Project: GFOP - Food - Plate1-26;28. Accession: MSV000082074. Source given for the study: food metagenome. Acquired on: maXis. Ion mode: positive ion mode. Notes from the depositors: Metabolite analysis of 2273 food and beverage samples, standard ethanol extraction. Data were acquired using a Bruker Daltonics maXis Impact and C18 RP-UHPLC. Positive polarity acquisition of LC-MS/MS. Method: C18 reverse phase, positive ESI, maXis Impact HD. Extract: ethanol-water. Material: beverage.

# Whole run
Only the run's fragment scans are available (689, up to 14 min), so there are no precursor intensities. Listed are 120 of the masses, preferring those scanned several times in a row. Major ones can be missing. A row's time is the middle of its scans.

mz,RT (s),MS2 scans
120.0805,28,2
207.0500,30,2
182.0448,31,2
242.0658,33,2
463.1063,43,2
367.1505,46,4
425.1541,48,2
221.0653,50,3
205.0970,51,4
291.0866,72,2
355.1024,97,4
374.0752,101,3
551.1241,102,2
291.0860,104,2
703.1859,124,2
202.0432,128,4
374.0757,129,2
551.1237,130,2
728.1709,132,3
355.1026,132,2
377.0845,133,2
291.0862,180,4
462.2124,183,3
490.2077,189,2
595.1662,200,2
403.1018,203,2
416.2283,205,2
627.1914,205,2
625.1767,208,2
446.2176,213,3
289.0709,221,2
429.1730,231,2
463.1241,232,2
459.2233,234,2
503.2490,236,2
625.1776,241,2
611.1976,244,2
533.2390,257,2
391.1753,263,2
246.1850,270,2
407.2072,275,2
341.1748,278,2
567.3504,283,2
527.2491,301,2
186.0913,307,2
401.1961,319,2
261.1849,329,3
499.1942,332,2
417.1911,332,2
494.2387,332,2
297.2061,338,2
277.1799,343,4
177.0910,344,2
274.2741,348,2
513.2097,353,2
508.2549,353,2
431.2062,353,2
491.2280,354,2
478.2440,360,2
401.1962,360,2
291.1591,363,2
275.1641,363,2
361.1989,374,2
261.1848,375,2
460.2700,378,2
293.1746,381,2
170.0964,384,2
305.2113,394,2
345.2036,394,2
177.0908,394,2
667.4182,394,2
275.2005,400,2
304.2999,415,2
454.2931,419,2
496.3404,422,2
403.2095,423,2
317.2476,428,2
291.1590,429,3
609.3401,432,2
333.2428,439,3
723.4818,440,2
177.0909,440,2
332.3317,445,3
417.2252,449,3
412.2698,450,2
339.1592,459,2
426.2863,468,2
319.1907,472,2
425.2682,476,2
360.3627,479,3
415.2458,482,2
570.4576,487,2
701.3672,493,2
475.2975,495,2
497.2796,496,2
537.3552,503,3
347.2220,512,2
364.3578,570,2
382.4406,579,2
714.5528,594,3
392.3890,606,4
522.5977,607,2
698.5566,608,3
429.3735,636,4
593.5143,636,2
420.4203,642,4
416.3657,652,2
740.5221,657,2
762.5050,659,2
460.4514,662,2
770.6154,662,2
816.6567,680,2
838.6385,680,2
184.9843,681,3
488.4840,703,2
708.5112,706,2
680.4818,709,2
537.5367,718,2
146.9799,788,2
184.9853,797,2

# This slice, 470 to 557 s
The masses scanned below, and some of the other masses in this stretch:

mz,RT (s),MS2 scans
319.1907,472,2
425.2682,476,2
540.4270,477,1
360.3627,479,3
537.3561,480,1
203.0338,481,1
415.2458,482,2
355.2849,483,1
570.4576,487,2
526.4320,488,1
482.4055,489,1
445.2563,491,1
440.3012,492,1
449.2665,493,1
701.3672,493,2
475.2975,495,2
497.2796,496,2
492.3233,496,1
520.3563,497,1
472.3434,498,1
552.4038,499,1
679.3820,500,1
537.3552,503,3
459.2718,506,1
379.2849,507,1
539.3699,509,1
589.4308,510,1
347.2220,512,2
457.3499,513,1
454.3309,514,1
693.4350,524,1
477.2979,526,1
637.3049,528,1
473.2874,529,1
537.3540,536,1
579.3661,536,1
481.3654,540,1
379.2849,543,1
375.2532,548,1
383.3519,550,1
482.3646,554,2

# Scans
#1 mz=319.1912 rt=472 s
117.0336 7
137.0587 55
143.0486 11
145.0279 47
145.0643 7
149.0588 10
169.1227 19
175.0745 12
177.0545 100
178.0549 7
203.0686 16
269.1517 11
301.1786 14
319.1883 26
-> Tentatively CCCCCCCC(O)=CC(=O)C=Cc1ccc(O)c(OC)c1 or a related isomer (C19H26O4, [M+H]+). Confidence 0.51.
Chance of each structure for C19H26O4 [M+H]+: CCCCCCCC(O)=CC(=O)C=Cc1ccc(O)c(OC)c1, p=35%; none of these, p=65%
Peak assignments: 319.1883: C19H27O4+ precursor; 301.1786: C19H25O3+ (loss of H2O); 269.1517: C18H21O2+; 177.0545: C10H9O3+; 175.0745: C11H11O2+; 169.1227: C10H17O2+; 149.0588: C9H9O2+; 145.0643: C10H9O+; 145.0279: C9H5O2+; 143.0486: C10H7O+; 137.0587: C8H9O2+; 117.0336: C8H5O+

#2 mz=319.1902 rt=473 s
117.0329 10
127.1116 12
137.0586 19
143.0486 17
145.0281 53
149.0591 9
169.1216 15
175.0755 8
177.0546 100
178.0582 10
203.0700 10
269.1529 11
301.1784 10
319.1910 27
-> Tentatively CCCCCCCC(O)=CC(=O)C=Cc1ccc(O)c(OC)c1 or a related isomer (C19H26O4, [M+H]+). Confidence 0.51.
Chance of each structure for C19H26O4 [M+H]+: CCCCCCCC(O)=CC(=O)C=Cc1ccc(O)c(OC)c1, p=35%; none of these, p=65%
Peak assignments: 319.1910: C19H27O4+ precursor; 301.1784: C19H25O3+ (loss of H2O); 269.1529: C18H21O2+; 203.0700: C12H11O3+; 177.0546: C10H9O3+; 175.0755: C11H11O2+; 169.1216: C10H17O2+; 149.0591: C9H9O2+; 145.0281: C9H5O2+; 143.0486: C10H7O+; 137.0586: C8H9O2+; 127.1116: C8H15O+; 117.0329: C8H5O+

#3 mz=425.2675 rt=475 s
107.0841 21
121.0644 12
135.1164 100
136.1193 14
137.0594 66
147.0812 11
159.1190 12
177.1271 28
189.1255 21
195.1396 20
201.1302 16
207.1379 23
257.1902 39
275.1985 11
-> Ion C27H37O4+, likely [M+H]+ of C27H36O4; structure open. Confidence 0.81.
Peak assignments: 257.1902: C18H25O+; 207.1379: C13H19O2+; 177.1271: C12H17O+; 137.0594: C8H9O2+; 135.1164: C10H15+; 121.0644: C8H9O+

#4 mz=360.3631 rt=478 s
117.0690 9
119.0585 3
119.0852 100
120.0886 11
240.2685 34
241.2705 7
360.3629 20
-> Tentatively (4-ethylphenyl)methyl-dimethyl-tetradecylazanium, CCCCCCCCCCCCCC[N+](C)(C)Cc1ccc(CC)cc1 or a related isomer (C25H46N, [M]+). Confidence 0.61. Class: Benzene and substituted derivatives.
Peak assignments: 360.3629: C25H46N+ precursor; 240.2685: C16H34N+; 119.0852: C9H11+; 117.0690: C9H9+

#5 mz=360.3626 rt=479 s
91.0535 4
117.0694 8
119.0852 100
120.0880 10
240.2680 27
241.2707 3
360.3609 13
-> Tentatively (4-ethylphenyl)methyl-dimethyl-tetradecylazanium, CCCCCCCCCCCCCC[N+](C)(C)Cc1ccc(CC)cc1 or a related isomer (C25H46N, [M]+). Confidence 0.61. Class: Benzene and substituted derivatives.
Peak assignments: 360.3609: C25H46N+ precursor; 240.2680: C16H34N+; 119.0852: C9H11+; 117.0694: C9H9+; 91.0535: C7H7+

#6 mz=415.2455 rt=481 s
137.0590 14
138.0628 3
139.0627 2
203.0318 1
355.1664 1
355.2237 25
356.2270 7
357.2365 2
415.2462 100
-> Ion C23H36NaO5+, likely [M+Na]+ of C23H36O5; structure open. Confidence 0.98.
Chance of each structure for C23H36O5 [M+Na]+: CCCCCCCCCC(CC(=O)CCc1ccc(O)c(OC)c1)OC(C)=O, p=11%; none of these, p=89%
Peak assignments: 415.2462: C23H36NaO5+ precursor; 355.2237: C21H32NaO3+ (loss of C2H4O2); 203.0318: C9H8NaO4+; 137.0590: C8H9O2+

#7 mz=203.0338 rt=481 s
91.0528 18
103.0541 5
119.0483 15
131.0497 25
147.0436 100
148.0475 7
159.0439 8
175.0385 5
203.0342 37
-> Ion C11H7O4+, likely [M+H]+ of C11H6O4; structure open. Confidence 1.00. Class: Coumarins and derivatives.
Peak assignments: 203.0342: C11H7O4+ precursor; 175.0385: C10H7O3+ (loss of CO); 159.0439: C10H7O2+ (loss of CO2); 147.0436: C9H7O2+ (loss of C2O2); 131.0497: C9H7O+ (loss of C2O3); 119.0483: C8H7O+ (loss of C3O3); 103.0541: C8H7+ (loss of C3O4)

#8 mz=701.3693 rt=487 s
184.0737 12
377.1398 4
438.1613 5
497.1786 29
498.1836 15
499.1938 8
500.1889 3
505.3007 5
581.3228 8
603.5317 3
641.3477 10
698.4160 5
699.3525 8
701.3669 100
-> Mass differences fit C2H4O2 to 641.3477. Ranked ion formulas (unconfirmed): C41H48F3N4O3+ 0.45. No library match.

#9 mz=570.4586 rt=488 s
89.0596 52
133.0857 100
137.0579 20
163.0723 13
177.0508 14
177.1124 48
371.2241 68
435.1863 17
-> Ion C29H64NO9+, likely [M+NH4]+ of C29H60O9; structure open. Confidence 0.91. Class: Organooxygen compounds.
Chance of each structure for C29H60O9 [M+NH4]+: CCCCCCCCCCCC(C)OCCOCCOCCOCCOCCOCCOCCOCCO, p=26%; CCCCCCCCCCCCCOCCOCCOCCOCCOCCOCCOCCOCCO, p=14%; CCCCCCCCCCC(CC)OCCOCCOCCOCCOCCOCCOCCOCCO (in silico), p=4%; CCCCCCC(CCCCCC)OCCOCCOCCOCCOCCOCCOCCOCCO (in silico), p=3%; none of these, p=53%
Peak assignments: 177.1124: C8H17O4+; 133.0857: C6H13O3+; 89.0596: C4H9O2+

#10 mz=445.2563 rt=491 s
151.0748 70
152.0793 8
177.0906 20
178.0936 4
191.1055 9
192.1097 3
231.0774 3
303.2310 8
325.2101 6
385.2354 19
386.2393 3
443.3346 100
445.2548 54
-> Ion C24H38NaO6+, likely [M+Na]+ of C24H38O6; structure open. Confidence 0.98. Class: Fatty Acyls.
Chance of each structure for C24H38O6 [M+Na]+: [3-acetyloxy-1-(3,4-dimethoxyphenyl)dodecan-5-yl] acetate, CCCCCCCC(CC(CCc1ccc(OC)c(OC)c1)OC(C)=O)OC(C)=O, p=49%; none of these, p=51%
Peak assignments: 445.2548: C24H38NaO6+ precursor; 303.2310: C20H31O2+; 191.1055: C12H15O2+; 177.0906: C11H13O2+; 151.0748: C9H11O2+

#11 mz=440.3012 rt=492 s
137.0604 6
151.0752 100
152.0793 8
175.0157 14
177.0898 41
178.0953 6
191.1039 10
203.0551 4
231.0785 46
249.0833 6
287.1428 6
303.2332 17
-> Appears at about the same time as scan 10, and together they fit one molecule, C24H38O6, as [M+Na]+ there and [M+NH4]+ here. The ion is then C24H42NO6+.
Peak assignments: 203.0551: C8H11O6+; 177.0898: C11H13O2+; 151.0752: C9H11O2+

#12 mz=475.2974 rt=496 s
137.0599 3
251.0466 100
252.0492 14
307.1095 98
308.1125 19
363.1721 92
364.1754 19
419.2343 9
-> Ion C28H44O4P+, likely [M+H]+ of C28H43O4P; structure open. Confidence 0.90. Class: Organic phosphoric acids and derivatives.
Peak assignments: 419.2343: C24H36O4P+ (loss of C4H8); 363.1721: C20H28O4P+; 307.1095: C16H20O4P+; 251.0466: C12H12O4P+

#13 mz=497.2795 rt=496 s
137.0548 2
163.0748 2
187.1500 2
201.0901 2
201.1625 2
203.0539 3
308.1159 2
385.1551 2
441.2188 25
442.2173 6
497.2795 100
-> Appears at about the same time as scan 12, and the two masses fit one molecule, C28H43O4P, as [M+H]+ there and [M+Na]+ here. So this ion is probably C28H43NaO4P+.

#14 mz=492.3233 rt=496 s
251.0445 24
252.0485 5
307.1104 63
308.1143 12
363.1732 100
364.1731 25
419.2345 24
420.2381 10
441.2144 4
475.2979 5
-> Appears at about the same time as scan 12, and the two masses fit one molecule, C28H43O4P, as [M+H]+ there and [M+NH4]+ here. The ion is then C28H47NO4P+.

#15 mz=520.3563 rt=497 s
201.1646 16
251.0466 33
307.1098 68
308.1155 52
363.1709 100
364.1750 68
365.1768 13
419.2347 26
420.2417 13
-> [M+NH4]+ of C30H47O4P; best candidate, uncertain: bis(2,4-ditert-butylphenyl) ethyl phosphate, CCOP(=O)(Oc1ccc(C(C)(C)C)cc1C(C)(C)C)Oc1ccc(C(C)(C)C)cc1C(C)(C)C. Confidence 0.65.
Chance of each structure for C30H47O4P [M+NH4]+: bis(2,4-ditert-butylphenyl) ethyl phosphate, CCOP(=O)(Oc1ccc(C(C)(C)C)cc1C(C)(C)C)Oc1ccc(C(C)(C)C)cc1C(C)(C)C, p=65%; none of these, p=35%
Peak assignments: 420.2417: C24H37O4P+•; 419.2347: C24H36O4P+; 363.1709: C20H28O4P+; 308.1155: C16H21O4P+•; 307.1098: C16H20O4P+; 251.0466: C12H12O4P+

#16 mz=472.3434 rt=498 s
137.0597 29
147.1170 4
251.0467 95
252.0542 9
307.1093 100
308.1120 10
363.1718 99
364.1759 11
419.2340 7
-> Best ion formula, uncertain: C29H46NO4+. This scan alone may not settle the call. Much of the strong signal is not assigned to this ion.

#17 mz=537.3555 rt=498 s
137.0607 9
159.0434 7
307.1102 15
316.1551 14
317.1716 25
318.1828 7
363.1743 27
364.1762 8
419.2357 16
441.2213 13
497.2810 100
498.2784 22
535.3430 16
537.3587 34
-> Best ion formula, uncertain: C32H50NaO5+. This scan alone may not settle the call. Much of the strong signal is not assigned to this ion.

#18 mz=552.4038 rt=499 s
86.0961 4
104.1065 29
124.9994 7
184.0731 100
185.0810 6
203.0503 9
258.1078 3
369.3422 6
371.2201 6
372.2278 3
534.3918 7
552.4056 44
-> [M+H]+ of LPC 20:0, C28H58NO7P (rule-based lipid annotation). The spectrum gives chain length, not branching or attachment site.
Peak assignments: 552.4056: C28H59NO7P+ precursor; 534.3918: C28H57NO6P+ (loss of H2O); 371.2201: C16H36O7P+; 185.0810: C9H13O4+; 184.0731: C5H15NO4P+; 124.9994: C2H6O4P+; 104.1065: C5H14NO+; 86.0961: C5H12N+

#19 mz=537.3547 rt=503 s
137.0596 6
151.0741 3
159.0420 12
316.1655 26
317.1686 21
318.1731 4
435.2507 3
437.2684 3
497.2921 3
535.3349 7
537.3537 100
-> Best ion formula, uncertain: C32H50NaO5+. This ion alone may not settle the call. Confidence 0.56.
Peak assignments: 537.3537: C32H50NaO5+ precursor; 435.2507: C26H36NaO4+; 316.1655: C19H24O4+•; 159.0420: C8H8NaO2+; 151.0741: C9H11O2+; 137.0596: C8H9O2+

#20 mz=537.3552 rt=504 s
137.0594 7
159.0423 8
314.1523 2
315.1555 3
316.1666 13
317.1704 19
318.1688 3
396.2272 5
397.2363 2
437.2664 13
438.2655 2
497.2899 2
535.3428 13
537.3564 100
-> Best ion formula, uncertain: C32H50NaO5+. Confidence 0.75.
Peak assignments: 537.3564: C32H50NaO5+ precursor; 437.2664: C26H38NaO4+; 397.2363: C25H33O4+; 396.2272: C23H33NaO4+•; 317.1704: C17H26NaO4+; 316.1666: C19H24O4+•; 315.1555: C17H24NaO4+; 137.0594: C8H9O2+

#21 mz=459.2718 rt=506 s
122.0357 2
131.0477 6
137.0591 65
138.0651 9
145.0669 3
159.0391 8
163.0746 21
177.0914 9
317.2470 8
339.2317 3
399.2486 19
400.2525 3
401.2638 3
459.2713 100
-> Ion C25H40NaO6+, likely [M+Na]+ of C25H40O6; structure open. Confidence 0.98. Class: Fatty Acyls.
Chance of each structure for C25H40O6 [M+Na]+: diacetoxy-10-gingerdiol, CCCCCCCCCC(CC(CCc1ccc(O)c(OC)c1)OC(C)=O)OC(C)=O, p=45%; CCCCCC(CCC)C(CC(CCc1ccc(O)c(OC)c1)OC(C)=O)OC(C)=O (in silico), p=3%; none of these, p=52%
Peak assignments: 459.2713: C25H40NaO6+ precursor; 401.2638: C23H38NaO4+ (loss of C2H2O2); 399.2486: C23H36NaO4+ (loss of C2H4O2); 339.2317: C23H31O2+; 317.2470: C21H33O2+; 177.0914: C11H13O2+; 163.0746: C10H11O2+; 137.0591: C8H9O2+

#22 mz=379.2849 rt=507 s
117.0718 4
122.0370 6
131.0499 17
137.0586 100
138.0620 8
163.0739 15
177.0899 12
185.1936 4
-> Ion C23H39O4+, likely [M+H]+ of C23H38O4; structure open. Confidence 0.91. Class: Phenols.
Chance of each structure for C23H38O4 [M+H]+: CCCCCCCCCCCC(=O)CC(O)CCc1ccc(O)c(OC)c1 (in silico), p=13%; 5-ethoxy-1-(4-hydroxy-3-methoxyphenyl)tetradecan-3-one, CCCCCCCCCC(CC(=O)CCc1ccc(O)c(OC)c1)OCC, p=8%; none of these, p=79%
Peak assignments: 177.0899: C11H13O2+; 137.0586: C8H9O2+

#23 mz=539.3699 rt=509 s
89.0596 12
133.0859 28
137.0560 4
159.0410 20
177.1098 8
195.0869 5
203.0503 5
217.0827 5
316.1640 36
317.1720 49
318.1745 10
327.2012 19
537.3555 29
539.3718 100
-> By mass alone: 133.0859 C6H13O3+, 89.0596 C4H9O2+. Commonly read as 133.0859 (polyethylene glycol unit), 89.0596 (polyethylene glycol unit), though other structures fit. No confident formula. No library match.

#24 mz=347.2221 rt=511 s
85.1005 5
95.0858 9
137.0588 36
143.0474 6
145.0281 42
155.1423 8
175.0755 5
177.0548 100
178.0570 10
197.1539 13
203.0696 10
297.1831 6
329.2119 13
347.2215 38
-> [M+H]+ of C21H30O4, probably CCCCCCCCCC(=O)C=C(O)C=Cc1ccc(O)c(OC)c1. Confidence 0.74.
Chance of each structure for C21H30O4 [M+H]+: CCCCCCCCCC(=O)C=C(O)C=Cc1ccc(O)c(OC)c1, p=74%; none of these, p=26%
Peak assignments: 347.2215: C21H31O4+ precursor; 329.2119: C21H29O3+ (loss of H2O); 297.1831: C20H25O2+; 203.0696: C12H11O3+; 197.1539: C12H21O2+ (piece *C(O)=CC(=O)CCCCCCCCC); 177.0548: C10H9O3+; 175.0755: C11H11O2+; 155.1423: C10H19O+ (piece *C(=O)CCCCCCCCC); 145.0281: C9H5O2+; 137.0588: C8H9O2+; 95.0858: C7H11+; 85.1005: C6H13+ (piece *CCCCCC)

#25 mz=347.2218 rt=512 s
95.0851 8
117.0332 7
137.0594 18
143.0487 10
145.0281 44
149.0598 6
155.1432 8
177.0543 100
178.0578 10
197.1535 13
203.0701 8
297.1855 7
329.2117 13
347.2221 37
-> The ion is C21H31O4+. Confidence 1.00.
Peak assignments: 347.2221: C21H31O4+ precursor; 329.2117: C21H29O3+ (loss of H2O); 297.1855: C20H25O2+; 203.0701: C12H11O3+; 197.1535: C12H21O2+; 177.0543: C10H9O3+; 155.1432: C10H19O+; 149.0598: C9H9O2+; 145.0281: C9H5O2+; 143.0487: C10H7O+; 137.0594: C8H9O2+; 117.0332: C8H5O+; 95.0851: C7H11+

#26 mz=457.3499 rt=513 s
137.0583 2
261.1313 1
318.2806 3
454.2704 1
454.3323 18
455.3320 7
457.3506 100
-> The ion is C24H50NaO6+. This ion alone may not settle the call.

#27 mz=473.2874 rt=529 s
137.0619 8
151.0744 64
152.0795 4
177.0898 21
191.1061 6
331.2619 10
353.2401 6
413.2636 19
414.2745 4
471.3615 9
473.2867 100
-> No confident formula. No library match.

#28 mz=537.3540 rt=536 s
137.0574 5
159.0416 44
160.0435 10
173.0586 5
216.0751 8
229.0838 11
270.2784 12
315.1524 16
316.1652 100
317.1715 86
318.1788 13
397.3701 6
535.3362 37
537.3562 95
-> Best ion formula, uncertain: C32H50NaO5+. Confidence 0.75.
Peak assignments: 537.3562: C32H50NaO5+ precursor; 318.1788: C17H27NaO4+•; 317.1715: C17H26NaO4+; 229.0838: C12H14NaO3+; 173.0586: C11H9O2+; 159.0416: C8H8NaO2+; 137.0574: C6H10NaO2+

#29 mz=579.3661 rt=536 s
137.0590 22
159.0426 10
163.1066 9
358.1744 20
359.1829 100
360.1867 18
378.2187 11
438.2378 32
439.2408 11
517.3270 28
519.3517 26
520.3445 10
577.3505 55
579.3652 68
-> Best ion formula, uncertain: C34H52NaO6+. Confidence 0.78.
Peak assignments: 579.3652: C34H52NaO6+ precursor; 517.3270: C32H46NaO4+ (loss of C2H6O2); 438.2378: C25H35NaO5+•; 358.1744: C19H27NaO5+•; 137.0590: C8H9O2+

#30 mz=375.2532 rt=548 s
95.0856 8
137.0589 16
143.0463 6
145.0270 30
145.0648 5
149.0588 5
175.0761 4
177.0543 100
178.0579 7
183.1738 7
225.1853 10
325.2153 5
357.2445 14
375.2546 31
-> Tentatively CCCCCCCCCCCC(=O)C=C(O)C=Cc1ccc(O)c(OC)c1 or a related isomer (C23H34O4, [M+H]+). Confidence 0.65.
Peak assignments: 375.2546: C23H35O4+ precursor; 325.2153: C22H29O2+; 225.1853: C14H25O2+; 183.1738: C12H23O+; 177.0543: C10H9O3+; 149.0588: C9H9O2+; 145.0648: C10H9O+; 137.0589: C8H9O2+; 95.0856: C7H11+

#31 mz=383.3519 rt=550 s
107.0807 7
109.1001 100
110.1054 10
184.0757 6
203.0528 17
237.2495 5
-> Ion C24H47O3+, likely [M+H]+ of C24H46O3; structure open. This scan alone may not settle the call. Confidence 0.79.
Peak assignments: 109.1001: C8H13+

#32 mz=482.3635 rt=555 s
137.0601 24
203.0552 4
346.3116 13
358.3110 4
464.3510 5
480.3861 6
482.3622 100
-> Mass differences fit H2O to 464.3510. By mass alone: 137.0601 C8H9O2+. No confident formula. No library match.

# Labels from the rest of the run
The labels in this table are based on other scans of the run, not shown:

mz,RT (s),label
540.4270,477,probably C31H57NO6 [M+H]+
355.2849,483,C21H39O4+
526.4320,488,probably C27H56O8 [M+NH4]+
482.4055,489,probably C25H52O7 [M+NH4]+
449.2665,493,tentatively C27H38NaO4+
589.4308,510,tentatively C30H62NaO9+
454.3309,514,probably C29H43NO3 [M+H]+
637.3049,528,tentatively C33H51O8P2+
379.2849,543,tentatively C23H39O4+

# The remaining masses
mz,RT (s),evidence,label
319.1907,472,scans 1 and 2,"tentatively CCCCCCCC(O)=CC(=O)C=Cc1ccc(O)c(OC)c1 or an isomer, C19H26O4 [M+H]+"
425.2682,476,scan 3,probably C27H36O4 [M+H]+
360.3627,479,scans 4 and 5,"tentatively (4-ethylphenyl)methyl-dimethyl-tetradecylazanium or an isomer, C25H46N [M]+, usually a lab contaminant"
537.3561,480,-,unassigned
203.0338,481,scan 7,probably C11H6O4 [M+H]+
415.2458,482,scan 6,probably C23H36O5 [M+Na]+
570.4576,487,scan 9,probably C29H60O9 [M+NH4]+
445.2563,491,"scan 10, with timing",probably [M+Na]+ of the molecule that gives 440.3012 (C24H38O6)
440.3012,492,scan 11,probably C24H38O6 [M+NH4]+
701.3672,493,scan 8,unassigned
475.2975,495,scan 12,probably C28H43O4P [M+H]+
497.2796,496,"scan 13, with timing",probably [M+Na]+ of the molecule that gives 475.2975 (C28H43O4P)
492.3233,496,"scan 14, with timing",probably [M+NH4]+ of the molecule that gives 475.2975 (C28H43O4P)
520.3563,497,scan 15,"tentatively bis(2,4-ditert-butylphenyl) ethyl phosphate, C30H47O4P [M+NH4]+, usually a lab contaminant"
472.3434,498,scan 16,tentatively C29H46NO4+ (the spectrum may be mixed)
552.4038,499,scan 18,"LPC 20:0, C28H58NO7P [M+H]+"
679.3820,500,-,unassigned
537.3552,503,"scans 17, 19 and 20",tentatively C32H50NaO5+ (the spectrum may be mixed)
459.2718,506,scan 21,probably C25H40O6 [M+Na]+
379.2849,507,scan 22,probably C23H38O4 [M+H]+
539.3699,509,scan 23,unassigned
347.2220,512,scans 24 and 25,"likely CCCCCCCCCC(=O)C=C(O)C=Cc1ccc(O)c(OC)c1, C21H30O4 [M+H]+"
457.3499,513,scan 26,probably C24H50NaO6+
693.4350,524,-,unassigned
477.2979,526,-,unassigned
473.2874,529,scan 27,unassigned
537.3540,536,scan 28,tentatively C32H50NaO5+
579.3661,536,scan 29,tentatively C34H52NaO6+
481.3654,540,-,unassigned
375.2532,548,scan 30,"tentatively CCCCCCCCCCCC(=O)C=C(O)C=Cc1ccc(O)c(OC)c1 or an isomer, C23H34O4 [M+H]+"
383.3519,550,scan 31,probably C24H46O3 [M+H]+
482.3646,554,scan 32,unassigned

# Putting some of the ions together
- At 492 s, 2 masses probably come from one molecule, C24H38O6: 440.3012 [M+NH4]+ and 445.2563 [M+Na]+.
- At 495 s, 3 masses probably come from one molecule, C28H43O4P: 475.2975 [M+H]+, 497.2796 [M+Na]+ and 492.3233 [M+NH4]+.